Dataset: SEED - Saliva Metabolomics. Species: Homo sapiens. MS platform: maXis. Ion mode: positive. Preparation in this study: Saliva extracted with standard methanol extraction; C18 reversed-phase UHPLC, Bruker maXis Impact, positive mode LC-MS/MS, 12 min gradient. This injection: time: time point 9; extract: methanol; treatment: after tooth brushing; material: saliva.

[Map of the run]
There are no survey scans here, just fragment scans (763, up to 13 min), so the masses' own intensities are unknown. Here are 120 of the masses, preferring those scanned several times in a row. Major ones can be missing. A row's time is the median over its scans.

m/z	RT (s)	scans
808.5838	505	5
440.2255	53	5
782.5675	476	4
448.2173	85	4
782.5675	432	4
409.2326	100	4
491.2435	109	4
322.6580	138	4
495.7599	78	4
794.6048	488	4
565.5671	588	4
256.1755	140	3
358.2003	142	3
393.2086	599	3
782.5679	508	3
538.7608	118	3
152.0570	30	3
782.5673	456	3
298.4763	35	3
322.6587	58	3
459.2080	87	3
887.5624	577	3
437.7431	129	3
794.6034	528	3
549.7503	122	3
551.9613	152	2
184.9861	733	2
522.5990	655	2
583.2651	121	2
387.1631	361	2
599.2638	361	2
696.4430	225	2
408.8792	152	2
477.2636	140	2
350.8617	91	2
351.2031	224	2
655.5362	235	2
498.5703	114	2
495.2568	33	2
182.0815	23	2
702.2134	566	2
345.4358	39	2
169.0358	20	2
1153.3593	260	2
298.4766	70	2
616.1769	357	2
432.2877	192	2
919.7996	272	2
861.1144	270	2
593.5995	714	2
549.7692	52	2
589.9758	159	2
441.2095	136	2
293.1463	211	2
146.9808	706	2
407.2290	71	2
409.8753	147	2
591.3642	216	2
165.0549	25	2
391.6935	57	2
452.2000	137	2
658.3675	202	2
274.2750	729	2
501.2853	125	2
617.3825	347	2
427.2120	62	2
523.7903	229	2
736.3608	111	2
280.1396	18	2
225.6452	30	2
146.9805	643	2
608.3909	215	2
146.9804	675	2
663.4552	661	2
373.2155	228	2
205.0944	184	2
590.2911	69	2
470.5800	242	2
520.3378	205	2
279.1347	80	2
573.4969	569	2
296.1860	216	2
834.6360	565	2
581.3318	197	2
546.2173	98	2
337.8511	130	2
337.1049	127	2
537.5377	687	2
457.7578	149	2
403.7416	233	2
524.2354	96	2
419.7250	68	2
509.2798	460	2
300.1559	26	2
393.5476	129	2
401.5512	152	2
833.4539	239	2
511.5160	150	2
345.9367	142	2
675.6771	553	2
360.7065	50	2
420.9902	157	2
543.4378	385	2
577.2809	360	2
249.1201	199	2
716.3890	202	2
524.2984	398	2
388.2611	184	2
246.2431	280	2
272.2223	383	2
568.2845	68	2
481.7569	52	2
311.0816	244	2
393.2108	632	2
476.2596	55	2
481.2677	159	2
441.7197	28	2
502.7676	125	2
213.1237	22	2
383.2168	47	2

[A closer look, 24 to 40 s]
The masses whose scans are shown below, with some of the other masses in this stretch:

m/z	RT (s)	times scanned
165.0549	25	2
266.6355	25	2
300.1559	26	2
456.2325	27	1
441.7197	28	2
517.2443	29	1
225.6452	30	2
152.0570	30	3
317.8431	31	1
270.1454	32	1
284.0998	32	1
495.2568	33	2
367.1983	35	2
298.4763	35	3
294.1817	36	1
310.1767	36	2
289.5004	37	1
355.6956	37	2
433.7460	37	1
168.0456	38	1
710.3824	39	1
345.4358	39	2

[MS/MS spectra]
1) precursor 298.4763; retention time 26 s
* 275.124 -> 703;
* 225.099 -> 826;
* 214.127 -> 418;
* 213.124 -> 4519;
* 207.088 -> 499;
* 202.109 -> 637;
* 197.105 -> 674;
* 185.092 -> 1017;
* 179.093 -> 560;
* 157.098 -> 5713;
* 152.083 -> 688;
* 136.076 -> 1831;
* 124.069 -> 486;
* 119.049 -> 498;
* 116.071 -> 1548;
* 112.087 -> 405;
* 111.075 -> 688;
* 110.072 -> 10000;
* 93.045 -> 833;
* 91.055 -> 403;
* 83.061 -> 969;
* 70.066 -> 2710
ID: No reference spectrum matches. No formula scored well. Low-mass fragments fit 93.045 C5H5N2+, 83.061 C4H7N2+, 70.066 C4H8N+. Often a marker: 70.066 (proline immonium); isomers are possible.

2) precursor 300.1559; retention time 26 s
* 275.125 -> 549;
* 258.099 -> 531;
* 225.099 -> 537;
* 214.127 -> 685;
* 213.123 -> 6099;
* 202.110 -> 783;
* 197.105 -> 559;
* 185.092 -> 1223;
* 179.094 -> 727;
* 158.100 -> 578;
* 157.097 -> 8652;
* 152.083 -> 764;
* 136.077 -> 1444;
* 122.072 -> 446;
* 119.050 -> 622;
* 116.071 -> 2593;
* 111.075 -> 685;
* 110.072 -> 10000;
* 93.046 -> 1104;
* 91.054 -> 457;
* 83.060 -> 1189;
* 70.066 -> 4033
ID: Tentatively Ser-Pro-Pro, NC(CO)C(=O)N1CCCC1C(=O)N1CCCC1C(=O)O or a related isomer (C13H21N3O5, [M+H]+). Likely class: Polypeptides.
Peak assignments:
- m/z 213.123 C10H17N2O3+ loss of C3H5NO2
- m/z 185.092 C8H13N2O3+ loss of C5H9NO2
- m/z 157.097 C7H13N2O2+ loss of C6H9NO3
- m/z 136.077 C8H10NO+ loss of C5H12N2O4
- m/z 122.072 C6H8N3+ loss of C7H14O5
- m/z 119.050 C8H7O+ loss of C5H15N3O4
- m/z 116.071 C5H10NO2+ loss of C8H12N2O3
- m/z 110.072 C5H8N3+ loss of C8H14O5
- m/z 93.046 C5H5N2+
- m/z 91.054 C7H7+
- m/z 83.060 C4H7N2+
- m/z 70.066 C4H8N+

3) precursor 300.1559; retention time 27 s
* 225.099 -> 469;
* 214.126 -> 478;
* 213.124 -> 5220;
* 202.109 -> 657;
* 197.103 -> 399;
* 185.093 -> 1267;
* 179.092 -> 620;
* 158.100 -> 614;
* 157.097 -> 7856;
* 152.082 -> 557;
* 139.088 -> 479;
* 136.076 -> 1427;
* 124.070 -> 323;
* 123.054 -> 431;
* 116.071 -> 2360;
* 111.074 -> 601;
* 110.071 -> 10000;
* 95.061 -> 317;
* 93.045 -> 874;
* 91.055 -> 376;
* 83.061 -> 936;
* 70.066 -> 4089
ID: Likely Ser-Pro-Pro, NC(CO)C(=O)N1CCCC1C(=O)N1CCCC1C(=O)O or a close isomer (C13H21N3O5, [M+H]+). Likely class: Polypeptides.
Peak assignments:
- m/z 213.124 C10H17N2O3+ loss of C3H5NO2
- m/z 185.093 C8H13N2O3+ loss of C5H9NO2
- m/z 179.092 C7H15O5+ loss of C6H7N3
- m/z 157.097 C7H13N2O2+ loss of C6H9NO3
- m/z 152.082 C7H10N3O+ loss of C6H12O4
- m/z 139.088 C7H11N2O+ loss of C6H11NO4
- m/z 136.076 C8H10NO+ loss of C5H12N2O4
- m/z 116.071 C5H10NO2+ loss of C8H12N2O3
- m/z 110.071 C5H8N3+ loss of C8H14O5
- m/z 93.045 C5H5N2+
- m/z 83.061 C4H7N2+
- m/z 70.066 C4H8N+

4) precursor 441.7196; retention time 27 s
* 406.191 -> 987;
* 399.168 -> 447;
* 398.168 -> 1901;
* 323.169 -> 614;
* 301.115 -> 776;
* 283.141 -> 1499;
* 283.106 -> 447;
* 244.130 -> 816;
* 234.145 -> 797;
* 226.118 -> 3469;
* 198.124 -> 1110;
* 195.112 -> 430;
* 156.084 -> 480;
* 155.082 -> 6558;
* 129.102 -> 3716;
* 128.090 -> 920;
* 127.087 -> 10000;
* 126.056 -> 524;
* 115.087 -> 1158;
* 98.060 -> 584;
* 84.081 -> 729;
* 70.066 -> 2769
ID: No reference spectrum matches. No formula scored well. Low-mass fragments fit 155.082 C7H11N2O2+, 127.087 C6H11N2O+, 126.056 C6H8NO2+, 115.087 C5H11N2O+, 98.060 C5H8NO+, 84.081 C5H10N+, 70.066 C4H8N+. Often a marker: 70.066 (proline immonium); isomers are possible.

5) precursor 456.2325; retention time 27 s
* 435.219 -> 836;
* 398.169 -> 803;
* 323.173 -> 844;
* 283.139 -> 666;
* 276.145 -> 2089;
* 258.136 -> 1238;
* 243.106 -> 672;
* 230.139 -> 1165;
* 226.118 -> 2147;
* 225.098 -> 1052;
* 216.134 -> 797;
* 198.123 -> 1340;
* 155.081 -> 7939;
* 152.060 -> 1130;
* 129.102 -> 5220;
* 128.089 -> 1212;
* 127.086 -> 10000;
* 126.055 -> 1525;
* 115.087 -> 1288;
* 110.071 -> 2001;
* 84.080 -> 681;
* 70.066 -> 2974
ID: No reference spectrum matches. No formula scored well. Low-mass fragments fit 129.102 C6H13N2O+, 115.087 C5H11N2O+, 110.071 C5H8N3+, 84.080 C5H10N+, 70.066 C4H8N+. Often a marker: 110.071 (histidine immonium), 70.066 (proline immonium); isomers are possible.

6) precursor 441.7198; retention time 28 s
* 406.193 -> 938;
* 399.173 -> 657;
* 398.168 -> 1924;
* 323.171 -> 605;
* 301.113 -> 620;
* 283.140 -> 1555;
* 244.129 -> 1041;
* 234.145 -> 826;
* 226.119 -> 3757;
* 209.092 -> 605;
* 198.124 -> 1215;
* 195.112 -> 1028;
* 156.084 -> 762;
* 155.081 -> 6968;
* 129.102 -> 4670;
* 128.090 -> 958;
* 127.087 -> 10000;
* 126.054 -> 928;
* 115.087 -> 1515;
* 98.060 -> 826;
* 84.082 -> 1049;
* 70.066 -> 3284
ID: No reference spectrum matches. No formula scored well. Low-mass fragments fit 127.087 C6H11N2O+, 115.087 C5H11N2O+, 70.066 C4H8N+. Often a marker: 70.066 (proline immonium); isomers are possible.

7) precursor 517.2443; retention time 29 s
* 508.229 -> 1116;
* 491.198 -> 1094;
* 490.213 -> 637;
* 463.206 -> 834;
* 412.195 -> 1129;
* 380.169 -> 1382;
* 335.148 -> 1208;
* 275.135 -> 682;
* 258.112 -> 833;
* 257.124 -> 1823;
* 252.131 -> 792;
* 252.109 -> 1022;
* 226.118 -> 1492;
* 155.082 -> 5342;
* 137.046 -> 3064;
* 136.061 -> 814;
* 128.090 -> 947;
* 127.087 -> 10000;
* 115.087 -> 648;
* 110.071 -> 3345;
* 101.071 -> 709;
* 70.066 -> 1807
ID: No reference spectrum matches. No formula scored well. Low-mass fragments fit 155.082 C7H11N2O2+, 115.087 C5H11N2O+, 110.071 C5H8N3+, 101.071 C4H9N2O+, 70.066 C4H8N+. Often a marker: 110.071 (histidine immonium), 70.066 (proline immonium); isomers are possible.

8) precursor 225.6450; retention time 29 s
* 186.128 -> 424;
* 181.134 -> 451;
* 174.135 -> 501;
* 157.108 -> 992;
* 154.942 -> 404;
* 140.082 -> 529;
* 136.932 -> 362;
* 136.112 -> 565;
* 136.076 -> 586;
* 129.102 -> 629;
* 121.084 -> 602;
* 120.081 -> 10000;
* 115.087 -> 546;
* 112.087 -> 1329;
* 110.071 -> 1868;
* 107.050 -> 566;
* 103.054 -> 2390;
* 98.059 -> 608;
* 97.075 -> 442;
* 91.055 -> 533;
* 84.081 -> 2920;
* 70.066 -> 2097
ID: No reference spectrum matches. No formula scored well.

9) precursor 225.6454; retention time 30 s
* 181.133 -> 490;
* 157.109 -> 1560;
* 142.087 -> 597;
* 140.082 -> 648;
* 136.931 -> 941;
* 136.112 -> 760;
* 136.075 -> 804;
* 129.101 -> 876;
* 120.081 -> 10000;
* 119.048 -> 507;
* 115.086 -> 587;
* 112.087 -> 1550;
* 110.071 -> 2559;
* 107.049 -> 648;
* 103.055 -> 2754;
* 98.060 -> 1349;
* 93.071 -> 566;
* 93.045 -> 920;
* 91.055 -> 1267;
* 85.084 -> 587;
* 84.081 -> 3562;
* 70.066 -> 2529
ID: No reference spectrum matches. No formula scored well.

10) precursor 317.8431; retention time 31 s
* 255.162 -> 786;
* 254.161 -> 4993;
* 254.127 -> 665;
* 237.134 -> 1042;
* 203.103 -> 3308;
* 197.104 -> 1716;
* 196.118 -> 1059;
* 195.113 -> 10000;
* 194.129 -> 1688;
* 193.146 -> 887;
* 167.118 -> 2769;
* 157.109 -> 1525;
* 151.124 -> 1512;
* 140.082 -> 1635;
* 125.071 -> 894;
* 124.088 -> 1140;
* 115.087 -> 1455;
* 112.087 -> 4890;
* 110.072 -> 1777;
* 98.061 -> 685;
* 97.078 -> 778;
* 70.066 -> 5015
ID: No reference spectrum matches. No formula scored well. Low-mass fragments fit 115.087 C5H11N2O+, 112.087 C5H10N3+, 98.061 C5H8NO+, 70.066 C4H8N+. Often a marker: 70.066 (proline immonium); isomers are possible.

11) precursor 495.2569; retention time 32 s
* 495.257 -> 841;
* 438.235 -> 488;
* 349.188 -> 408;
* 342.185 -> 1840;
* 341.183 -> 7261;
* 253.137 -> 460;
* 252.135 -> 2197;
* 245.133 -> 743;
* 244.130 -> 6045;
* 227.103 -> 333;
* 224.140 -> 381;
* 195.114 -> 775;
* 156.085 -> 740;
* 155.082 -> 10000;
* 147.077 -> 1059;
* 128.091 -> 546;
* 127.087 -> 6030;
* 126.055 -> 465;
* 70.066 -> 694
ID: C22H35N6O7+; most likely C22H34N6O7 as [M+H]+. No structure assigned.
Ranked candidates for C22H34N6O7 [M+H]+:
- NCC(=O)N1CCCC1C(=O)N1CCCC1C(=O)N1CCCC1C(=O)NC(CCC(N)=O)C(=O)O (in silico): 0.23
- not listed: 0.77
Peak assignments:
- m/z 495.257 C22H35N6O7+ precursor
- m/z 438.235 C20H32N5O6+ loss of C2H3NO
- m/z 349.188 C17H25N4O4+ loss of C5H10N2O3
- m/z 341.183 C15H25N4O5+ loss of C7H10N2O2
- m/z 252.135 C12H18N3O3+
- m/z 244.130 C10H18N3O4+
- m/z 195.114 C10H15N2O2+
- m/z 155.082 C7H11N2O2+
- m/z 147.077 C5H11N2O3+
- m/z 127.087 C6H11N2O+
- m/z 126.055 C6H8NO2+
- m/z 70.066 C4H8N+

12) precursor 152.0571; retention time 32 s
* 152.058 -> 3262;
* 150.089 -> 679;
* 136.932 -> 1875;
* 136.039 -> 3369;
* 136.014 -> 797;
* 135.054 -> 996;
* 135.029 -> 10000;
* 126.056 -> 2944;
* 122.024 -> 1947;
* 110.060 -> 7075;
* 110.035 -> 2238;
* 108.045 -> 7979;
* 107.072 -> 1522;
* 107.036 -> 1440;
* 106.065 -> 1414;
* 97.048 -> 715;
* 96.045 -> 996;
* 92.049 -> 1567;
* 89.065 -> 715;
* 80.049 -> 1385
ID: Composition C5H6N5O+; not identified further. This scan alone may not settle the call. Some main peaks are unassigned, so the spectrum may be mixed.

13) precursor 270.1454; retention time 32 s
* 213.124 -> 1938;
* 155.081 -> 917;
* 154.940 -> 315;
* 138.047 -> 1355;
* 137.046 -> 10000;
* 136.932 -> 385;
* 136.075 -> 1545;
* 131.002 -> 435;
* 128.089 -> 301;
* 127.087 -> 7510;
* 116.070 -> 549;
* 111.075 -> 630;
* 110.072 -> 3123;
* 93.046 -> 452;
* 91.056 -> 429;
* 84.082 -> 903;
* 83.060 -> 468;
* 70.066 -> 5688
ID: Composition C12H20N3O4+; not identified further. This scan alone may not settle the call.
Peak assignments:
- m/z 213.124 C10H17N2O3+ loss of C2H3NO
- m/z 155.081 C7H11N2O2+ loss of C5H9NO2
- m/z 127.087 C6H11N2O+ loss of C6H9NO3
- m/z 110.072 C5H8N3+ loss of C7H12O4
- m/z 83.060 C4H7N2+ loss of C8H13NO4
- m/z 70.066 C4H8N+

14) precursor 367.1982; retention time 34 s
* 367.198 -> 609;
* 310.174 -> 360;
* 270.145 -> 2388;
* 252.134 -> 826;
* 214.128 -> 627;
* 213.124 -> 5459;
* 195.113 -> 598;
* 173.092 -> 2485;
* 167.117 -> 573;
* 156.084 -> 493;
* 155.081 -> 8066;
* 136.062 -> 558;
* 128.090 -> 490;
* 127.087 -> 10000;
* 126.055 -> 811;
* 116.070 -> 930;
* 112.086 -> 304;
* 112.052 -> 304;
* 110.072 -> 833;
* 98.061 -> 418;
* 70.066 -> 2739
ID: Tentatively NCC(=O)N1CCCC1C(=O)N1CCCC1C(=O)N1CCCC1C(=O)O or a related isomer (C17H26N4O5, [M+H]+). Likely class: Polypeptides.
Peak assignments:
- m/z 367.198 C17H27N4O5+ precursor
- m/z 270.145 C12H20N3O4+ loss of C5H7NO
- m/z 252.134 C12H18N3O3+ loss of C5H9NO2
- m/z 213.124 C10H17N2O3+ loss of C7H10N2O2
- m/z 195.113 C10H15N2O2+ loss of C7H12N2O3
- m/z 173.092 C7H13N2O3+ loss of C10H14N2O2
- m/z 155.081 C7H11N2O2+
- m/z 136.062 C4H10NO4+
- m/z 127.087 C6H11N2O+
- m/z 126.055 C6H8NO2+
- m/z 116.070 C5H10NO2+
- m/z 110.072 C5H8N3+
- m/z 98.061 C5H8NO+
- m/z 70.066 C4H8N+

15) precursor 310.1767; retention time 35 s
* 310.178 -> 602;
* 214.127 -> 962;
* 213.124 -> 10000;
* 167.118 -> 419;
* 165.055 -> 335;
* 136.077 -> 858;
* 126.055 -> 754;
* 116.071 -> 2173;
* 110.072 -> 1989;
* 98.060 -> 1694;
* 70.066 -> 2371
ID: Likely Pro-Pro-Pro, O=C(O)C1CCCN1C(=O)C1CCCN1C(=O)C1CCCN1 or a close isomer (C15H23N3O4, [M+H]+). Likely class: Polypeptides.
Peak assignments:
- m/z 310.178 C15H24N3O4+ precursor
- m/z 213.124 C10H17N2O3+ loss of C5H7NO
- m/z 167.118 C9H15N2O+ loss of C6H9NO3
- m/z 136.077 C8H10NO+ loss of C7H14N2O3
- m/z 126.055 C6H8NO2+ loss of C9H16N2O2
- m/z 116.071 C5H10NO2+ loss of C10H14N2O2
- m/z 110.072 C5H8N3+
- m/z 98.060 C5H8NO+
- m/z 70.066 C4H8N+

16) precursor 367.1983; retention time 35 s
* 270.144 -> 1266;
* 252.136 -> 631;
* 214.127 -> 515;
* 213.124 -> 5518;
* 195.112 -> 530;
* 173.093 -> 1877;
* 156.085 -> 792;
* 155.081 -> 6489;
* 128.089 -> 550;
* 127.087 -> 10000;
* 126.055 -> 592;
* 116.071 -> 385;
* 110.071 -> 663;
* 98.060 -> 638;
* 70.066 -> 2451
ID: Tentatively NCC(=O)N1CCCC1C(=O)N1CCCC1C(=O)N1CCCC1C(=O)O or a related isomer (C17H26N4O5, [M+H]+). Likely class: Polypeptides.
Peak assignments:
- m/z 270.144 C12H20N3O4+ loss of C5H7NO
- m/z 213.124 C10H17N2O3+ loss of C7H10N2O2
- m/z 173.093 C7H13N2O3+ loss of C10H14N2O2
- m/z 155.081 C7H11N2O2+
- m/z 127.087 C6H11N2O+
- m/z 126.055 C6H8NO2+
- m/z 110.071 C5H8N3+
- m/z 98.060 C5H8NO+
- m/z 70.066 C4H8N+

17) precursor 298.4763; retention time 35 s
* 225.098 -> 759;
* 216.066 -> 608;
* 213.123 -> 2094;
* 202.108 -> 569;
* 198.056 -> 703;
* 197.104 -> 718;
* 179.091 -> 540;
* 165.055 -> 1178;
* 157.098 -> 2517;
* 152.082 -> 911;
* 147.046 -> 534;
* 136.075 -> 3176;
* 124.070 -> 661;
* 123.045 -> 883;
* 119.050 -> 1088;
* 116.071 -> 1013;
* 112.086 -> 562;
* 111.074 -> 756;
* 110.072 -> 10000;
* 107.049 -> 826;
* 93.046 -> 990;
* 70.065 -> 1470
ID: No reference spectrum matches. No formula scored well. Low-mass fragments fit 70.065 C4H8N+.

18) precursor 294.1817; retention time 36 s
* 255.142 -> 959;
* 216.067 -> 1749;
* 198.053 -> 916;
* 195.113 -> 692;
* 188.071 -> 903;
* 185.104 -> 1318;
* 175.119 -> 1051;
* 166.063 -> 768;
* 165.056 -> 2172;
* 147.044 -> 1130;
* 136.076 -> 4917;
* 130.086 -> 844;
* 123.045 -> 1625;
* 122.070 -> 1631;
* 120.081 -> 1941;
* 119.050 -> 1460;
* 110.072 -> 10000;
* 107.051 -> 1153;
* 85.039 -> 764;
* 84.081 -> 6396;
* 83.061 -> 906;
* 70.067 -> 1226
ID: Tentatively Lysylphenylalanine, NCCCCC(N)C(=O)NC(Cc1ccccc1)C(=O)O or a related isomer (C15H23N3O3, [M+H]+). Likely class: Carboxylic acids and derivatives.
Peak assignments:
- m/z 195.113 C10H15N2O2+ loss of C5H9NO
- m/z 147.044 C9H7O2+ loss of C6H17N3O
- m/z 136.076 C8H10NO+ loss of C7H14N2O2
- m/z 130.086 C6H12NO2+ loss of C9H12N2O
- m/z 123.045 C7H7O2+ loss of C8H17N3O
- m/z 120.081 C8H10N+ loss of C7H14N2O3
- m/z 119.050 C8H7O+ loss of C7H17N3O2
- m/z 110.072 C5H8N3+ loss of C10H16O3
- m/z 85.039 C3H5N2O+
- m/z 84.081 C5H10N+
- m/z 83.061 C4H7N2+

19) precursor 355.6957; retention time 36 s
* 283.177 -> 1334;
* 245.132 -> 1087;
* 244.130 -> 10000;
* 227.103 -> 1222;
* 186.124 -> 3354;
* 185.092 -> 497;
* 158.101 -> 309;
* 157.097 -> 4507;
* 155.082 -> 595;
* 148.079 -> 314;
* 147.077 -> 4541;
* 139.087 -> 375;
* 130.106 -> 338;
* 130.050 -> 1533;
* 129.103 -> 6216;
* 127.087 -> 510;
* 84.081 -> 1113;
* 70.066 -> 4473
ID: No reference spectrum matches. No formula scored well. Low-mass fragments fit 155.082 C7H11N2O2+, 147.077 C5H11N2O3+, 130.050 C5H8NO3+, 129.103 C6H13N2O+, 127.087 C6H11N2O+, 84.081 C5H10N+, 70.066 C4H8N+. Often a marker: 70.066 (proline immonium); isomers are possible.

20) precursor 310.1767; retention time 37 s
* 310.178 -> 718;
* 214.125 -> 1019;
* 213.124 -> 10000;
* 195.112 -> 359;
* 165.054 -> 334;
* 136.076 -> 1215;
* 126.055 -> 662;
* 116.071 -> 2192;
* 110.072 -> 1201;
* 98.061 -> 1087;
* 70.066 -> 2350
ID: Likely Pro-Pro-Pro, O=C(O)C1CCCN1C(=O)C1CCCN1C(=O)C1CCCN1 or a close isomer (C15H23N3O4, [M+H]+). Likely class: Polypeptides.
Peak assignments:
- m/z 310.178 C15H24N3O4+ precursor
- m/z 213.124 C10H17N2O3+ loss of C5H7NO
- m/z 136.076 C8H10NO+ loss of C7H14N2O3
- m/z 126.055 C6H8NO2+ loss of C9H16N2O2
- m/z 116.071 C5H10NO2+ loss of C10H14N2O2
- m/z 110.072 C5H8N3+
- m/z 70.066 C4H8N+

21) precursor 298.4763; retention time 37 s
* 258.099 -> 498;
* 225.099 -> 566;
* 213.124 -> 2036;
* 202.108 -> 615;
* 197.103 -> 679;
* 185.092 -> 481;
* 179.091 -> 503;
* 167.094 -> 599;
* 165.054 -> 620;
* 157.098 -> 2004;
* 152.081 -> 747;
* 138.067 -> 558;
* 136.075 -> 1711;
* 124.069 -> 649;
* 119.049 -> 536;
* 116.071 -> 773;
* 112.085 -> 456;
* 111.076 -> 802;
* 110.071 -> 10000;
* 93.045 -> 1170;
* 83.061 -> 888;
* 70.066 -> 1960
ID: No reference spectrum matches. No formula scored well. Low-mass fragments fit 93.045 C5H5N2+, 83.061 C4H7N2+.

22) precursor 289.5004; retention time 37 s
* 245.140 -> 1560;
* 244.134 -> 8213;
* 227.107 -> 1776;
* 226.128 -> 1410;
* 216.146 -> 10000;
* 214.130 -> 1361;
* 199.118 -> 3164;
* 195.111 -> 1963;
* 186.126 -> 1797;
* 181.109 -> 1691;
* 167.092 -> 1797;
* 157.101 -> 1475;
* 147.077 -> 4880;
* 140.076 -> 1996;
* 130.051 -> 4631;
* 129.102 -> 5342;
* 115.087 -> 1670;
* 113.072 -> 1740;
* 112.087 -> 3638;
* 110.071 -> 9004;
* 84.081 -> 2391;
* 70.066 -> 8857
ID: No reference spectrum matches. No formula scored well. Low-mass fragments fit 84.081 C5H10N+, 70.066 C4H8N+. Often a marker: 84.081 (lysine or pipecolate immonium), 70.066 (proline immonium); isomers are possible.

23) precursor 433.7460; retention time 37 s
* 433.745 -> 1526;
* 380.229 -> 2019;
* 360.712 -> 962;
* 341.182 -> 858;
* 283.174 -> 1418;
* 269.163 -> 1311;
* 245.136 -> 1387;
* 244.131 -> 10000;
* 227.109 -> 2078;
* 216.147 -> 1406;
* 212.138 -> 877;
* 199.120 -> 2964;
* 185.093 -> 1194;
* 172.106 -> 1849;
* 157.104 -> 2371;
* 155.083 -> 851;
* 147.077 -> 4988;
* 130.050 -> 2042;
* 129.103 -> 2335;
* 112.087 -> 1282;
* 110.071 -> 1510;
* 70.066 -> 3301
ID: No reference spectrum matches. No formula scored well. Low-mass fragments fit 147.077 C5H11N2O3+, 130.050 C5H8NO3+, 129.103 C6H13N2O+, 112.087 C5H10N3+, 110.071 C5H8N3+, 70.066 C4H8N+. Often a marker: 110.071 (histidine immonium), 70.066 (proline immonium); isomers are possible.

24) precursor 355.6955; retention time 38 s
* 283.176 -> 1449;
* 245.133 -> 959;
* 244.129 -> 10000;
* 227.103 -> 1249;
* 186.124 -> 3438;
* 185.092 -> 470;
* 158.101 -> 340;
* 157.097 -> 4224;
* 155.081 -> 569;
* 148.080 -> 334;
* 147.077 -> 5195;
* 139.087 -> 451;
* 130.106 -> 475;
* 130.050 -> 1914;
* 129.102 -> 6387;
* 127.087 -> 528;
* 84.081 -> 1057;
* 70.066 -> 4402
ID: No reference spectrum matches. No formula scored well. Low-mass fragments fit 147.077 C5H11N2O3+, 130.050 C5H8NO3+, 129.102 C6H13N2O+, 127.087 C6H11N2O+, 84.081 C5H10N+, 70.066 C4H8N+. Often a marker: 70.066 (proline immonium); isomers are possible.

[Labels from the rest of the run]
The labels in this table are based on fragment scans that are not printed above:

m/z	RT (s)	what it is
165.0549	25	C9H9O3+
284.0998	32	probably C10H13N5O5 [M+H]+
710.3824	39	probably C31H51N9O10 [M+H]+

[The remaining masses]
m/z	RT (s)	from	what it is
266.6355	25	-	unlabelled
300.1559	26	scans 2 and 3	likely Ser-Pro-Pro or an isomer, C13H21N3O5 [M+H]+
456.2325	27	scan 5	unlabelled
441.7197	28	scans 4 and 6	unlabelled
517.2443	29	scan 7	unlabelled
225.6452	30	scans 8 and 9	unlabelled
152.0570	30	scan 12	probably C5H6N5O+ (the spectrum may be mixed)
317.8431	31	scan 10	unlabelled
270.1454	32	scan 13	probably C12H20N3O4+
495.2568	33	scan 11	probably C22H34N6O7 [M+H]+
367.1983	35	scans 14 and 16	tentatively NCC(=O)N1CCCC1C(=O)N1CCCC1C(=O)N1CCCC1C(=O)O or an isomer, C17H26N4O5 [M+H]+
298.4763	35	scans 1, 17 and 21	unlabelled
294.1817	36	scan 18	tentatively Lysylphenylalanine or an isomer, C15H23N3O3 [M+H]+
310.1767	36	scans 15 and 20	likely Pro-Pro-Pro or an isomer, C15H23N3O4 [M+H]+
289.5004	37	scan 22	unlabelled
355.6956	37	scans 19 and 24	unlabelled
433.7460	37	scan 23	unlabelled
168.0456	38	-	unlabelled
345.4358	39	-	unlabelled